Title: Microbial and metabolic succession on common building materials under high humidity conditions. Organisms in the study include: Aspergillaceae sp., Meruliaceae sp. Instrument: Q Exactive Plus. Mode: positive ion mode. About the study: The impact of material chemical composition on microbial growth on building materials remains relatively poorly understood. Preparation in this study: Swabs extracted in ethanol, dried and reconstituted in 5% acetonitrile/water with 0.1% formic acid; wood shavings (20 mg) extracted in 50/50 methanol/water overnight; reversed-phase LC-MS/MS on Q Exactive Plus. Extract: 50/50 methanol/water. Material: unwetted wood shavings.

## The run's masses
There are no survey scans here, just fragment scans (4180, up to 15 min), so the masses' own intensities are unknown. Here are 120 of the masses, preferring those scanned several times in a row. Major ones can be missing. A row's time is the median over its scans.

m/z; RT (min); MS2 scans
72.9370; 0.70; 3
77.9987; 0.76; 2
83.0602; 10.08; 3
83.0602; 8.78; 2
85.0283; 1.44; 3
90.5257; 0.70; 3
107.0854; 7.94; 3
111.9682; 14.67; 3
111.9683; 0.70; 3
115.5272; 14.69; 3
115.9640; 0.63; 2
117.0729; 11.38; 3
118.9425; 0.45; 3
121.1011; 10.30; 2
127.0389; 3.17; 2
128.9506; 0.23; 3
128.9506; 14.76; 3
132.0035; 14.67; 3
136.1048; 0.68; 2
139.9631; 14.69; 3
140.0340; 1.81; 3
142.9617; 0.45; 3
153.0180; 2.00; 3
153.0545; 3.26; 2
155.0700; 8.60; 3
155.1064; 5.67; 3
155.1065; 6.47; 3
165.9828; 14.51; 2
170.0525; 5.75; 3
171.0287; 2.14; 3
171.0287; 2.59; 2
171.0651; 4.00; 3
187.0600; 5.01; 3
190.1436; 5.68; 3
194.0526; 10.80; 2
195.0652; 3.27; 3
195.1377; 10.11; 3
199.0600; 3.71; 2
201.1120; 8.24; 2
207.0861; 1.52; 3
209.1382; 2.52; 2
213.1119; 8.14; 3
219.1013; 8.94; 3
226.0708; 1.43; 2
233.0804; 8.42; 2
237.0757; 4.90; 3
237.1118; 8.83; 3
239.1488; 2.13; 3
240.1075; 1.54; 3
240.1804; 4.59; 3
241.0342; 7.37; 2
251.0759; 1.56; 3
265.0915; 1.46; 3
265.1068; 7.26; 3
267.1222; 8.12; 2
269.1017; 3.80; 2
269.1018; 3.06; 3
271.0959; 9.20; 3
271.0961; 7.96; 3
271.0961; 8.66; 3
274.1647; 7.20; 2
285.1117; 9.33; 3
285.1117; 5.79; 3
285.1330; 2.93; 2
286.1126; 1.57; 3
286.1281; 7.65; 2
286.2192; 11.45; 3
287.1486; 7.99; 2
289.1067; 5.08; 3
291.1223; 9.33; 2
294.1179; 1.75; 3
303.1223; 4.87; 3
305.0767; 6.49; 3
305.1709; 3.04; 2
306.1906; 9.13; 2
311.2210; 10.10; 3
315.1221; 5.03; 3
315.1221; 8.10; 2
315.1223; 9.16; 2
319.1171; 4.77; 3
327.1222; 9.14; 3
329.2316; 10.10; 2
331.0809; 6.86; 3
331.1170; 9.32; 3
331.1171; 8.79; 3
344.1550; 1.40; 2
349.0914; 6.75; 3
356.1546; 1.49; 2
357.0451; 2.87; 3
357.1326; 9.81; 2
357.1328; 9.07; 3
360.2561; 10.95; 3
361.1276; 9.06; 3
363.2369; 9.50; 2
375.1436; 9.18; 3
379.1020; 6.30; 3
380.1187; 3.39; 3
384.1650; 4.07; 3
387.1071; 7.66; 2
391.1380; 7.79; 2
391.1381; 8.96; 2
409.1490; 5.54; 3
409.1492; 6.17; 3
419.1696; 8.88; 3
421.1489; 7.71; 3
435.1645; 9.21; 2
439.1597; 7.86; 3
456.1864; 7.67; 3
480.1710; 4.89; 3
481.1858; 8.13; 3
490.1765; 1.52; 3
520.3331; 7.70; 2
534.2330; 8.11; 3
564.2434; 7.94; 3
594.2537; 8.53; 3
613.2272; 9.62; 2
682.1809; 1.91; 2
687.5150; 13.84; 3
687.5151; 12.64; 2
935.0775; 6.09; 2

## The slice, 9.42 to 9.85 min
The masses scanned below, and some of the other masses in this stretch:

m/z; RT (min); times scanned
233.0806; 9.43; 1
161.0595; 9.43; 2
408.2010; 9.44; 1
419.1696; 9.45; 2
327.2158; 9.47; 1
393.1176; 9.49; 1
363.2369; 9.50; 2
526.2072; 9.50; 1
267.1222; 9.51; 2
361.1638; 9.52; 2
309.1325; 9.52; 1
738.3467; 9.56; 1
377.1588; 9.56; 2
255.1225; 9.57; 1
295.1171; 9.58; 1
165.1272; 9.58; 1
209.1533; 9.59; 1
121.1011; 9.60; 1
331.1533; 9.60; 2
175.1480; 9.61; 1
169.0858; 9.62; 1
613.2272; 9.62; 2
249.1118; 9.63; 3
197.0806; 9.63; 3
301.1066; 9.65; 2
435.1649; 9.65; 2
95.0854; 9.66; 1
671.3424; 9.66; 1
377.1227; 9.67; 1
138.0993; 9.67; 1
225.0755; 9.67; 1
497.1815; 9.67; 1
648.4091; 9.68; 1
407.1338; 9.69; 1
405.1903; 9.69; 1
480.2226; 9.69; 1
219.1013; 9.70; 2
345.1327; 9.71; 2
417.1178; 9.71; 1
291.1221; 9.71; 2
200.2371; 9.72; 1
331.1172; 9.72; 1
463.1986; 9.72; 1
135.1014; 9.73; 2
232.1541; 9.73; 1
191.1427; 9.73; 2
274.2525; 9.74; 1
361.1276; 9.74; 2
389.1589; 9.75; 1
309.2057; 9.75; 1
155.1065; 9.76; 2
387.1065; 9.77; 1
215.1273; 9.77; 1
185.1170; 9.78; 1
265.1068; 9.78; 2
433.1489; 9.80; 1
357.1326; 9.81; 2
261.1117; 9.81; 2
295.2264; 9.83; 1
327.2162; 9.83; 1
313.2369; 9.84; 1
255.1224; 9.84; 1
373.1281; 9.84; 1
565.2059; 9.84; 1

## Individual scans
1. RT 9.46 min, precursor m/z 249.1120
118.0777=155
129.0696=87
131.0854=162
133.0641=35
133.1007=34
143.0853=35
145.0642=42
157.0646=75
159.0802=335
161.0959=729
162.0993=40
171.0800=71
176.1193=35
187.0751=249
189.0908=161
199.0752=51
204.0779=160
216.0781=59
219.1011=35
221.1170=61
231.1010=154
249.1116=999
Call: Ion formula C14H17O4+; adduct and structure open. Confidence 1.00.
Peak formulas, by exact mass: 249.1116: C14H17O4+ (precursor); 231.1010: C14H15O3+; 221.1170: C13H17O3+; 219.1011: C13H15O3+; 204.0779: C12H12O3+•; 199.0752: C13H11O2+; 189.0908: C12H13O2+; 187.0751: C12H11O2+; 171.0800: C12H11O+; 161.0959: C11H13O+; 159.0802: C11H11O+; 157.0646: C11H9O+; 145.0642: C10H9O+; 143.0853: C11H11+; 133.1007: C10H13+; 133.0641: C9H9O+; 131.0854: C10H11+; 129.0696: C10H9+; 118.0777: C9H10+•

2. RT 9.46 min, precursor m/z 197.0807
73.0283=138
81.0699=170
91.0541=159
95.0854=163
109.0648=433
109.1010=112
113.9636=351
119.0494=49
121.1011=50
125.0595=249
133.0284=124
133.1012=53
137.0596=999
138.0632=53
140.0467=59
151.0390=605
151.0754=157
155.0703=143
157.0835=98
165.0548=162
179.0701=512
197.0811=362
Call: Ion formula C10H13O4+; adduct and structure open. Possibly formed in the source. Confidence 1.00.
Peak formulas, by exact mass: 197.0811: C10H13O4+ (precursor); 179.0701: C10H11O3+; 165.0548: C9H9O3+; 155.0703: C8H11O3+; 151.0754: C9H11O2+; 151.0390: C8H7O3+; 137.0596: C8H9O2+; 133.0284: C8H5O2+; 125.0595: C7H9O2+; 119.0494: C8H7O+; 109.1010: C8H13+; 109.0648: C7H9O+; 95.0854: C7H11+; 91.0541: C7H7+; 81.0699: C6H9+; 73.0283: C3H5O2+

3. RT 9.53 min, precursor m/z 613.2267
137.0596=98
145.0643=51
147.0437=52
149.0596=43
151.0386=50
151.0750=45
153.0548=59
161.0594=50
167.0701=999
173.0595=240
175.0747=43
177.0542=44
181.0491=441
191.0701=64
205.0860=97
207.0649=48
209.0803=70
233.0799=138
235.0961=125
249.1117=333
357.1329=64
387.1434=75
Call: Ion C32H37O12+, likely [M+H]+ of C32H36O12; structure open. Confidence 0.76.
Peak formulas, by exact mass: 387.1434: C21H23O7+; 357.1329: C20H21O6+; 249.1117: C14H17O4+; 235.0961: C13H15O4+; 233.0799: C13H13O4+; 209.0803: C11H13O4+; 207.0649: C11H11O4+; 205.0860: C12H13O3+; 191.0701: C11H11O3+; 181.0491: C9H9O4+; 177.0542: C10H9O3+; 175.0747: C11H11O2+; 173.0595: C11H9O2+; 167.0701: C9H11O3+; 161.0594: C10H9O2+; 153.0548: C8H9O3+; 151.0750: C9H11O2+; 151.0386: C8H7O3+; 149.0596: C9H9O2+; 147.0437: C9H7O2+; 145.0643: C10H9O+; 137.0596: C8H9O2+

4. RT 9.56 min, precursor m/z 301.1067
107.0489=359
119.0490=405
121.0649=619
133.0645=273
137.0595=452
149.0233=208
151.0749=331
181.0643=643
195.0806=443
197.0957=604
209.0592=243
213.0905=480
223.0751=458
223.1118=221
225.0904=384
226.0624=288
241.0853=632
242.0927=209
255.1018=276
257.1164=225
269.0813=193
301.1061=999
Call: Ion C17H17O5+, likely [M+H]+ of C17H16O5; structure open. Confidence 0.82. Likely class: Stilbenes.
Peak formulas, by exact mass: 301.1061: C17H17O5+ (precursor); 269.0813: C16H13O4+; 257.1164: C16H17O3+; 255.1018: C16H15O3+; 242.0927: C15H14O3+•; 241.0853: C15H13O3+; 226.0624: C14H10O3+•; 225.0904: C15H13O2+; 223.1118: C16H15O+; 223.0751: C15H11O2+; 213.0905: C14H13O2+; 209.0592: C14H9O2+; 197.0957: C14H13O+; 195.0806: C14H11O+; 181.0643: C13H9O+; 151.0749: C9H11O2+; 149.0233: C8H5O3+; 137.0595: C8H9O2+; 133.0645: C9H9O+; 121.0649: C8H9O+; 119.0490: C8H7O+; 107.0489: C7H7O+

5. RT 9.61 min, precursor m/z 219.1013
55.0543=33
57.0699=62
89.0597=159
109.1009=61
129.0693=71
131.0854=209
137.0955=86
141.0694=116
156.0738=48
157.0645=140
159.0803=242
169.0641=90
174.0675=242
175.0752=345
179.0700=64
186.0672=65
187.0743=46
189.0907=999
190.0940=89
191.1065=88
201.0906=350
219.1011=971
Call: Ion formula C13H15O3+; adduct and structure open. Confidence 1.00.
Peak formulas, by exact mass: 219.1011: C13H15O3+ (precursor); 201.0906: C13H13O2+; 191.1065: C12H15O2+; 189.0907: C12H13O2+; 187.0743: C12H11O2+; 179.0700: C10H11O3+; 175.0752: C11H11O2+; 174.0675: C11H10O2+•; 169.0641: C12H9O+; 159.0803: C11H11O+; 157.0645: C11H9O+; 141.0694: C11H9+; 137.0955: C9H13O+; 131.0854: C10H11+; 129.0693: C10H9+; 57.0699: C4H9+

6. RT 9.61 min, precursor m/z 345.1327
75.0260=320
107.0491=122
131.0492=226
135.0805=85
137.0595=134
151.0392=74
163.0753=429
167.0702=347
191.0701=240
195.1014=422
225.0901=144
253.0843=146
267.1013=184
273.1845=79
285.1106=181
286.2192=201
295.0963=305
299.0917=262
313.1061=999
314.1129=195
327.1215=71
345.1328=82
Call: Ion formula C19H21O6+; adduct and structure open. Confidence 0.95.
Peak formulas, by exact mass: 345.1328: C19H21O6+ (precursor); 327.1215: C19H19O5+; 314.1129: C18H18O5+•; 313.1061: C18H17O5+; 299.0917: C17H15O5+; 295.0963: C18H15O4+; 285.1106: C17H17O4+; 267.1013: C17H15O3+; 225.0901: C15H13O2+; 195.1014: C11H15O3+; 191.0701: C11H11O3+; 167.0702: C9H11O3+; 163.0753: C10H11O2+; 151.0392: C8H7O3+; 137.0595: C8H9O2+; 135.0805: C9H11O+; 131.0492: C9H7O+; 107.0491: C7H7O+
Ranked candidates: COc1cc(C2Oc3c(OC)cc(C=O)cc3C2C)cc(O)c1OC as [M+H]+: 0.19; COc1cc(C=O)ccc1OC(C)C(O)c1cc(O)c(OC)c(OC)c1 as [M+H-H2O]+: 0.03; not listed: 0.78

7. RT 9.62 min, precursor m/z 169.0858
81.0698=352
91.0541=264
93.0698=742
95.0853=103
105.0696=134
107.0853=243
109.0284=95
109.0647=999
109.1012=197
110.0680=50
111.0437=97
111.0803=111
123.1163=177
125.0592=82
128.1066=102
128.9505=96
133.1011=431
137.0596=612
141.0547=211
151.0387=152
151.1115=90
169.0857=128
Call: Ion formula C9H13O3+; adduct and structure open. Confidence 1.00.
Peak formulas, by exact mass: 169.0857: C9H13O3+ (precursor); 141.0547: C7H9O3+; 137.0596: C8H9O2+; 125.0592: C7H9O2+; 111.0803: C7H11O+; 111.0437: C6H7O2+; 109.0647: C7H9O+; 109.0284: C6H5O2+; 107.0853: C8H11+; 105.0696: C8H9+; 95.0853: C7H11+; 93.0698: C7H9+; 91.0541: C7H7+; 81.0698: C6H9+

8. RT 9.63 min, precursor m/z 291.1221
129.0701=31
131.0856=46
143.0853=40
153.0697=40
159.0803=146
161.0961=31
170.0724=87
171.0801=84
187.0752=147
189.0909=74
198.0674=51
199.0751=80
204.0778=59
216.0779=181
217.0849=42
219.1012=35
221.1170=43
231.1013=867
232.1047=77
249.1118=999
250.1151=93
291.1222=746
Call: Ion formula C16H19O5+; adduct and structure open. Confidence 0.99.
Peak formulas, by exact mass: 291.1222: C16H19O5+ (precursor); 249.1118: C14H17O4+; 231.1013: C14H15O3+; 221.1170: C13H17O3+; 217.0849: C13H13O3+; 216.0779: C13H12O3+•; 199.0751: C13H11O2+; 189.0909: C12H13O2+; 187.0752: C12H11O2+; 171.0801: C12H11O+; 159.0803: C11H11O+; 153.0697: C12H9+; 143.0853: C11H11+; 131.0856: C10H11+

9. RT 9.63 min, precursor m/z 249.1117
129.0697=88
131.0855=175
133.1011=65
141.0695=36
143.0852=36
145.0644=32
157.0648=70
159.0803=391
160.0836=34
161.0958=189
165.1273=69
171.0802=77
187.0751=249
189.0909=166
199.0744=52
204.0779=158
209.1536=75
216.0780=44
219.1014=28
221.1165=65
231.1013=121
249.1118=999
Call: Ion formula C14H17O4+; adduct and structure open. Confidence 1.00.
Peak formulas, by exact mass: 249.1118: C14H17O4+ (precursor); 231.1013: C14H15O3+; 221.1165: C13H17O3+; 219.1014: C13H15O3+; 216.0780: C13H12O3+•; 204.0779: C12H12O3+•; 199.0744: C13H11O2+; 189.0909: C12H13O2+; 187.0751: C12H11O2+; 171.0802: C12H11O+; 165.1273: C11H17O+; 161.0958: C11H13O+; 159.0803: C11H11O+; 157.0648: C11H9O+; 145.0644: C10H9O+; 143.0852: C11H11+; 141.0695: C11H9+; 133.1011: C10H13+; 131.0855: C10H11+; 129.0697: C10H9+

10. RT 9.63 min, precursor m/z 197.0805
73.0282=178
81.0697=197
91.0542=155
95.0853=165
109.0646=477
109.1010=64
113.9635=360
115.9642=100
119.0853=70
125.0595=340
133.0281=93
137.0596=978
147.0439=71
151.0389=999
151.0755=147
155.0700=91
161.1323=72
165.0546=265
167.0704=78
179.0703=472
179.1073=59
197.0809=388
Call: Ion C10H13O4+, likely [M+H]+ of C10H12O4; structure open. Confidence 0.75.
Peak formulas, by exact mass: 197.0809: C10H13O4+ (precursor); 179.0703: C10H11O3+; 167.0704: C9H11O3+; 165.0546: C9H9O3+; 155.0700: C8H11O3+; 151.0755: C9H11O2+; 151.0389: C8H7O3+; 147.0439: C9H7O2+; 137.0596: C8H9O2+; 133.0281: C8H5O2+; 125.0595: C7H9O2+; 119.0853: C9H11+; 109.1010: C8H13+; 109.0646: C7H9O+; 95.0853: C7H11+; 91.0542: C7H7+; 81.0697: C6H9+; 73.0282: C3H5O2+

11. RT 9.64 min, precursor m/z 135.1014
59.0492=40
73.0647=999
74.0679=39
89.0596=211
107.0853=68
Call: Ion formula C6H15O3+; adduct and structure open. Confidence 1.00.
Peak formulas, by exact mass: 89.0596: C4H9O2+; 73.0647: C4H9O+

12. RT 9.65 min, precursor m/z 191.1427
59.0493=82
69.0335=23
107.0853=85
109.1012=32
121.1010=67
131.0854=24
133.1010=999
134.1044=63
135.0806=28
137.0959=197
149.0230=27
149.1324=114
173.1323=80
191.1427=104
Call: Ion formula C13H19O+; adduct and structure open. Confidence 1.00.
Peak formulas, by exact mass: 191.1427: C13H19O+ (precursor); 173.1323: C13H17+; 149.1324: C11H17+; 137.0959: C9H13O+; 133.1010: C10H13+; 121.1010: C9H13+; 107.0853: C8H11+; 59.0493: C3H7O+

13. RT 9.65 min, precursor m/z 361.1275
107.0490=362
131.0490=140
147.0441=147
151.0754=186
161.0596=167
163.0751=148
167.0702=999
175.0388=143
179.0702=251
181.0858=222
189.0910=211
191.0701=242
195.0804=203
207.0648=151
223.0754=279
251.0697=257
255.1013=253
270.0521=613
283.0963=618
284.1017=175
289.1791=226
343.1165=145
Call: Ion C19H21O7+, likely [M+H]+ of C19H20O7; structure open. Confidence 0.80.
Peak formulas, by exact mass: 343.1165: C19H19O6+; 283.0963: C17H15O4+; 270.0521: C15H10O5+•; 255.1013: C16H15O3+; 251.0697: C16H11O3+; 223.0754: C15H11O2+; 207.0648: C11H11O4+; 195.0804: C14H11O+; 191.0701: C11H11O3+; 189.0910: C12H13O2+; 181.0858: C10H13O3+; 179.0702: C10H11O3+; 175.0388: C10H7O3+; 167.0702: C9H11O3+; 163.0751: C10H11O2+; 161.0596: C10H9O2+; 151.0754: C9H11O2+; 147.0441: C9H7O2+; 131.0490: C9H7O+; 107.0490: C7H7O+

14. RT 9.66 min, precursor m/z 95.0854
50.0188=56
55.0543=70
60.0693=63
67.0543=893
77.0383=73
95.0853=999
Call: Ion formula C7H11+; adduct and structure open. Confidence 0.99.
Peak formulas, by exact mass: 95.0853: C7H11+ (precursor); 67.0543: C5H7+; 55.0543: C4H7+

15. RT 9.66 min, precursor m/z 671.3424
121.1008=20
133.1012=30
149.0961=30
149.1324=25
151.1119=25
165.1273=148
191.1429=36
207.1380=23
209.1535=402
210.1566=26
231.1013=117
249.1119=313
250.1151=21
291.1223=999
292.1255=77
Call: Candidate ion formulas, none certain: C37H51O11+ 0.76. The first would be C37H50O11 as [M+H]+. Assuming C37H51O11+: peaks explained: 291.1223 C16H19O5+, 249.1119 C14H17O4+, 231.1013 C14H15O3+, 209.1535 C13H21O2+, 165.1273 C11H17O+. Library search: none.

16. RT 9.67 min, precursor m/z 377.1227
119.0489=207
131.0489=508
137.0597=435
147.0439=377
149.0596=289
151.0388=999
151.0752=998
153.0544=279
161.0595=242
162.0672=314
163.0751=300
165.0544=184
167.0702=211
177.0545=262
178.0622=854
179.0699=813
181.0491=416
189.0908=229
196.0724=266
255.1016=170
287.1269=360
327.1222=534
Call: Ion C19H21O8+, likely [M+H]+ of C19H20O8; structure open. Confidence 0.85.
Peak formulas, by exact mass: 287.1269: C17H19O4+; 255.1016: C16H15O3+; 196.0724: C10H12O4+•; 189.0908: C12H13O2+; 181.0491: C9H9O4+; 179.0699: C10H11O3+; 178.0622: C10H10O3+•; 177.0545: C10H9O3+; 167.0702: C9H11O3+; 165.0544: C9H9O3+; 163.0751: C10H11O2+; 162.0672: C10H10O2+•; 161.0595: C10H9O2+; 153.0544: C8H9O3+; 151.0752: C9H11O2+; 151.0388: C8H7O3+; 149.0596: C9H9O2+; 147.0439: C9H7O2+; 137.0597: C8H9O2+; 131.0489: C9H7O+; 119.0489: C8H7O+

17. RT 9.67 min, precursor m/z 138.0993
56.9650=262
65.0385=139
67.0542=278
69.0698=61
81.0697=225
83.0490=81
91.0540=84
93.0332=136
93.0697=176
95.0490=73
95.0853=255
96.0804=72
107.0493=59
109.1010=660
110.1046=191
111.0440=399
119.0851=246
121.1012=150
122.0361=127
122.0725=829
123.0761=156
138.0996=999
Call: By mass alone: 69.0698 C5H9+. No formula scored well. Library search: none.

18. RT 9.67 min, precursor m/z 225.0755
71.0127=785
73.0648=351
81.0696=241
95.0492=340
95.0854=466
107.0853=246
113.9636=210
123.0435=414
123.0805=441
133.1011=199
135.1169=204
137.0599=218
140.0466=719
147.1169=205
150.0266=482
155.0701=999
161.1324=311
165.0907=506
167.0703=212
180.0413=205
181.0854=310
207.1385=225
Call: Ion C11H13O5+, likely [M+H]+ of C11H12O5; structure open. Confidence 0.95.
Peak formulas, by exact mass: 181.0854: C10H13O3+; 180.0413: C9H8O4+•; 167.0703: C9H11O3+; 155.0701: C8H11O3+; 140.0466: C7H8O3+•; 137.0599: C8H9O2+; 123.0805: C8H11O+; 123.0435: C7H7O2+; 107.0853: C8H11+; 95.0854: C7H11+; 95.0492: C6H7O+; 81.0696: C6H9+; 73.0648: C4H9O+; 71.0127: C3H3O2+
Ranked candidates for C11H12O5 [M+H]+: 3-hydroxy-1-(4-hydroxy-3,5-dimethoxyphenyl)prop-2-en-1-one, COc1cc(C(=O)C=CO)cc(OC)c1O: 0.42; 1-(4-hydroxy-3,5-dimethoxy-phenyl)-propane-1,2-dione, COc1cc(C(=O)C(C)=O)cc(OC)c1O: 0.18; (2,6-dimethoxyphenyl) 2-oxopropanoate, COc1cccc(OC)c1OC(=O)C(C)=O: 0.10; (2,6-dimethoxyphenyl) 3-oxopropanoate, COc1cccc(OC)c1OC(=O)CC=O: 0.06; not listed: 0.24

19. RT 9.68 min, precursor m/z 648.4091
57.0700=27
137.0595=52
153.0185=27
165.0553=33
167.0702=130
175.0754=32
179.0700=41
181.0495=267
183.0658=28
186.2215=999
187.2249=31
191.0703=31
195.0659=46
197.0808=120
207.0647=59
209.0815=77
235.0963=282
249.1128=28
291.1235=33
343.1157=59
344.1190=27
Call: Ion formula probably C36H58NO9+. Confidence 0.58.
Peak formulas, by exact mass: 343.1157: C19H19O6+; 235.0963: C13H15O4+; 209.0815: C11H13O4+; 207.0647: C11H11O4+; 197.0808: C10H13O4+; 195.0659: C10H11O4+; 186.2215: C12H28N+; 181.0495: C9H9O4+; 179.0700: C10H11O3+; 167.0702: C9H11O3+; 137.0595: C8H9O2+

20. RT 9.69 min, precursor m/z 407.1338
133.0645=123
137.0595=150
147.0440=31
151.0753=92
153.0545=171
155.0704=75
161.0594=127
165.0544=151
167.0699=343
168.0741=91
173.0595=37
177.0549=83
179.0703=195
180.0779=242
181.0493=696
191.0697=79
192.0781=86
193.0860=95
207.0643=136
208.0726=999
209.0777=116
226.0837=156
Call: Ion C20H23O9+, likely [M+H]+ of C20H22O9; structure open. Confidence 0.93.
Peak formulas, by exact mass: 226.0837: C11H14O5+•; 208.0726: C11H12O4+•; 207.0643: C11H11O4+; 193.0860: C11H13O3+; 191.0697: C11H11O3+; 181.0493: C9H9O4+; 180.0779: C10H12O3+•; 179.0703: C10H11O3+; 177.0549: C10H9O3+; 167.0699: C9H11O3+; 165.0544: C9H9O3+; 161.0594: C10H9O2+; 155.0704: C8H11O3+; 153.0545: C8H9O3+; 151.0753: C9H11O2+; 137.0595: C8H9O2+; 133.0645: C9H9O+
Ranked candidates for C20H22O9 [M+H]+: COc1cc(C(=O)C(CO)Oc2c(OC)cc(C=O)cc2OC)cc(OC)c1O (in silico): 0.08; COC(=O)C(c1ccc(O)c(OC)c1)C(CO)Oc1ccc(C(=O)O)cc1OC: 0.06; not listed: 0.86

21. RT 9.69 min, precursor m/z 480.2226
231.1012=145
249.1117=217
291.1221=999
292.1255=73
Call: Ion C24H34NO9+, likely [M+NH4]+ of C24H30O9; structure open. Confidence 0.78.
Peak formulas, by exact mass: 291.1221: C16H19O5+; 249.1117: C14H17O4+; 231.1012: C14H15O3+
Ranked candidates for C24H30O9 [M+NH4]+: COc1cc(C2c3c(cc(OC)c(O)c3OC)CC(COC(C)=O)C2CO)cc(OC)c1O (in silico): 0.12; COc1cc(C2c3c(cc(OC)c(O)c3OC)CC(CO)C2COC(C)=O)cc(OC)c1O (in silico): 0.04; not listed: 0.84

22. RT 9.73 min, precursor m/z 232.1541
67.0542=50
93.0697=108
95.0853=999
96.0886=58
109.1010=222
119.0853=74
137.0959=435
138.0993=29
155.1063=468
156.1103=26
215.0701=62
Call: Ion C11H22NO4+, likely [M+NH4]+ of C11H18O4; structure open. Confidence 0.99.
Peak formulas, by exact mass: 155.1063: C9H15O2+; 137.0959: C9H13O+; 119.0853: C9H11+; 109.1010: C8H13+; 95.0853: C7H11+; 93.0697: C7H9+; 67.0542: C5H7+

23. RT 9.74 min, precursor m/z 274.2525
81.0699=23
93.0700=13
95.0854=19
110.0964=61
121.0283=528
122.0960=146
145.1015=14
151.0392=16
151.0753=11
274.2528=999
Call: Ion formula C19H32N+; adduct and structure open. A better scan would help confirm this.

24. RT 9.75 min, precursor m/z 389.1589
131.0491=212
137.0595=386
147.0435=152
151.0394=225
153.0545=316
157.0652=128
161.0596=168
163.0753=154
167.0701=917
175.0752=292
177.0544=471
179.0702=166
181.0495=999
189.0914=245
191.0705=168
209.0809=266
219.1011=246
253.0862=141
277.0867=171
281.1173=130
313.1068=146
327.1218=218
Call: Ion C21H25O7+, likely [M+H]+ of C21H24O7; structure open. Confidence 0.88.
Peak formulas, by exact mass: 327.1218: C19H19O5+; 313.1068: C18H17O5+; 281.1173: C18H17O3+; 277.0867: C18H13O3+; 253.0862: C16H13O3+; 219.1011: C13H15O3+; 209.0809: C11H13O4+; 191.0705: C11H11O3+; 189.0914: C12H13O2+; 181.0495: C9H9O4+; 179.0702: C10H11O3+; 177.0544: C10H9O3+; 175.0752: C11H11O2+; 167.0701: C9H11O3+; 163.0753: C10H11O2+; 161.0596: C10H9O2+; 157.0652: C11H9O+; 153.0545: C8H9O3+; 151.0394: C8H7O3+; 147.0435: C9H7O2+; 137.0595: C8H9O2+; 131.0491: C9H7O+
Ranked candidates for C21H24O7 [M+H]+: Medioresil, COc1cc(C2OCC3C(c4cc(OC)c(O)c(OC)c4)OCC23)ccc1O: 0.11; not listed: 0.89

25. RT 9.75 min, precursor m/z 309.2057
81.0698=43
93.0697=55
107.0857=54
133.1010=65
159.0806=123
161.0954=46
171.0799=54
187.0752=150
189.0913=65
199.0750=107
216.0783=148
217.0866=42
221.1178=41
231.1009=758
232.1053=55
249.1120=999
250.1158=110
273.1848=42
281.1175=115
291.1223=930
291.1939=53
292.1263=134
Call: Ion formula probably C18H29O4+. Much of the strong signal is not assigned to this ion.

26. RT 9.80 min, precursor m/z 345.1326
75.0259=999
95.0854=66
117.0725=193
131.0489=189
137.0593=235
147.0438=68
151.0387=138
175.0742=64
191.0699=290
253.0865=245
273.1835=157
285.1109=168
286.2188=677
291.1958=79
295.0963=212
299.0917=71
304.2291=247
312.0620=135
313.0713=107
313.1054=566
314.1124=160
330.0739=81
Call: Ion formula probably C19H21O6+.

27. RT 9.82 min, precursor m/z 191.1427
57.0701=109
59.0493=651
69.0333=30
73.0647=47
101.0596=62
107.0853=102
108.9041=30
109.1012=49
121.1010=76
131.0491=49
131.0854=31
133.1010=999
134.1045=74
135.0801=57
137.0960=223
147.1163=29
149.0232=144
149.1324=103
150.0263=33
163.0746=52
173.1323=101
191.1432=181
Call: Ion formula C13H19O+; adduct and structure open. Confidence 0.99.
Peak formulas, by exact mass: 191.1432: C13H19O+ (precursor); 173.1323: C13H17+; 149.1324: C11H17+; 137.0960: C9H13O+; 135.0801: C9H11O+; 133.1010: C10H13+; 121.1010: C9H13+; 109.1012: C8H13+; 107.0853: C8H11+; 73.0647: C4H9O+; 59.0493: C3H7O+; 57.0701: C4H9+

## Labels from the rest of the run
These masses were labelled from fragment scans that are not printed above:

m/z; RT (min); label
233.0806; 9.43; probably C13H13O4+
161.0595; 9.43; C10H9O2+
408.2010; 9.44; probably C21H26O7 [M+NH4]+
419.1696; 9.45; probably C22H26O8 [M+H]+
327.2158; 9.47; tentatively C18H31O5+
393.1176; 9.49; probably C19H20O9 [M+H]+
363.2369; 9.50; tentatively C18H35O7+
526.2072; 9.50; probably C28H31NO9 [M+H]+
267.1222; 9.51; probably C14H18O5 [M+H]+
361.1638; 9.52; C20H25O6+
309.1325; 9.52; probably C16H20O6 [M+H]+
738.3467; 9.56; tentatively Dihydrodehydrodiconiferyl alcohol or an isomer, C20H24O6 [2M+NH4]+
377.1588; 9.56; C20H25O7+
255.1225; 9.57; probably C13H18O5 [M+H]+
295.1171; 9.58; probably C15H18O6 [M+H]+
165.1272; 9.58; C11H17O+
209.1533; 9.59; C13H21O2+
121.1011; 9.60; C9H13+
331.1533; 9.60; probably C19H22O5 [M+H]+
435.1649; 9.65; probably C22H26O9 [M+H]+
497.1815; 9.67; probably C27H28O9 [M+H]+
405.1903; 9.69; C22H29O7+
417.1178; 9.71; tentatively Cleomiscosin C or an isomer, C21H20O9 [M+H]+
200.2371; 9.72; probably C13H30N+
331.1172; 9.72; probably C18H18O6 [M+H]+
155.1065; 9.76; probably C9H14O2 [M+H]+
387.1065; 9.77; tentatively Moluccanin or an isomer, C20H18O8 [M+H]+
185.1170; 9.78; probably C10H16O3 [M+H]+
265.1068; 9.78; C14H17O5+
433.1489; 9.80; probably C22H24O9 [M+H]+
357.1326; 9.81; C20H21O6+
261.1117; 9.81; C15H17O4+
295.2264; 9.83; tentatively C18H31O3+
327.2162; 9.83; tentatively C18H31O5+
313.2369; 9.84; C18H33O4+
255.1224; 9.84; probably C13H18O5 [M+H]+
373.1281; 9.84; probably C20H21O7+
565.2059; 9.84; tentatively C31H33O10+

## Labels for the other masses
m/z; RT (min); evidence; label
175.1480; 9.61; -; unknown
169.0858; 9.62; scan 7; C9H13O3+
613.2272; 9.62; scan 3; probably C32H36O12 [M+H]+
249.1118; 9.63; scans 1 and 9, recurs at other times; C14H17O4+ (perhaps background, or a peak's tail)
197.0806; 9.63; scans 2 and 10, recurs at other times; probably C10H12O4 [M+H]+ (perhaps background, or a peak's tail)
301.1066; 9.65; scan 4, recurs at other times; probably C17H16O5 [M+H]+ (perhaps background, or a peak's tail)
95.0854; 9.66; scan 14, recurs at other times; C7H11+ (perhaps background, or a peak's tail)
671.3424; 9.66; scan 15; unknown
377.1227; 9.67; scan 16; probably C19H20O8 [M+H]+
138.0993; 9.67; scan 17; unknown
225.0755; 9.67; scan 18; probably C11H12O5 [M+H]+
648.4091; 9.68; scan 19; tentatively C36H58NO9+
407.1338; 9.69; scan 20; probably C20H22O9 [M+H]+
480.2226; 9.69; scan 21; probably C24H30O9 [M+NH4]+
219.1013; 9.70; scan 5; C13H15O3+
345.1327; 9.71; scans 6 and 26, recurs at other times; C19H21O6+ (perhaps background, or a peak's tail)
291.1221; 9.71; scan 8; C16H19O5+
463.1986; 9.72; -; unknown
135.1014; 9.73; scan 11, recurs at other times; C6H15O3+ (perhaps background, or a peak's tail)
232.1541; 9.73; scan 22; probably C11H18O4 [M+NH4]+
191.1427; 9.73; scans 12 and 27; C13H19O+
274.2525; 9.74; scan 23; probably C19H32N+
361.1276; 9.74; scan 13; probably C19H20O7 [M+H]+
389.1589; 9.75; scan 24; probably C21H24O7 [M+H]+
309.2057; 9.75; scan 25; tentatively C18H29O4+ (the spectrum may be mixed)
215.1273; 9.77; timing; probably [M+H]+ of the molecule that gives 232.1541 (C11H18O4)

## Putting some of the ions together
- At 9.73 min, 2 masses probably come from one molecule, C11H18O4: 232.1541 [M+NH4]+ and 215.1273 [M+H]+.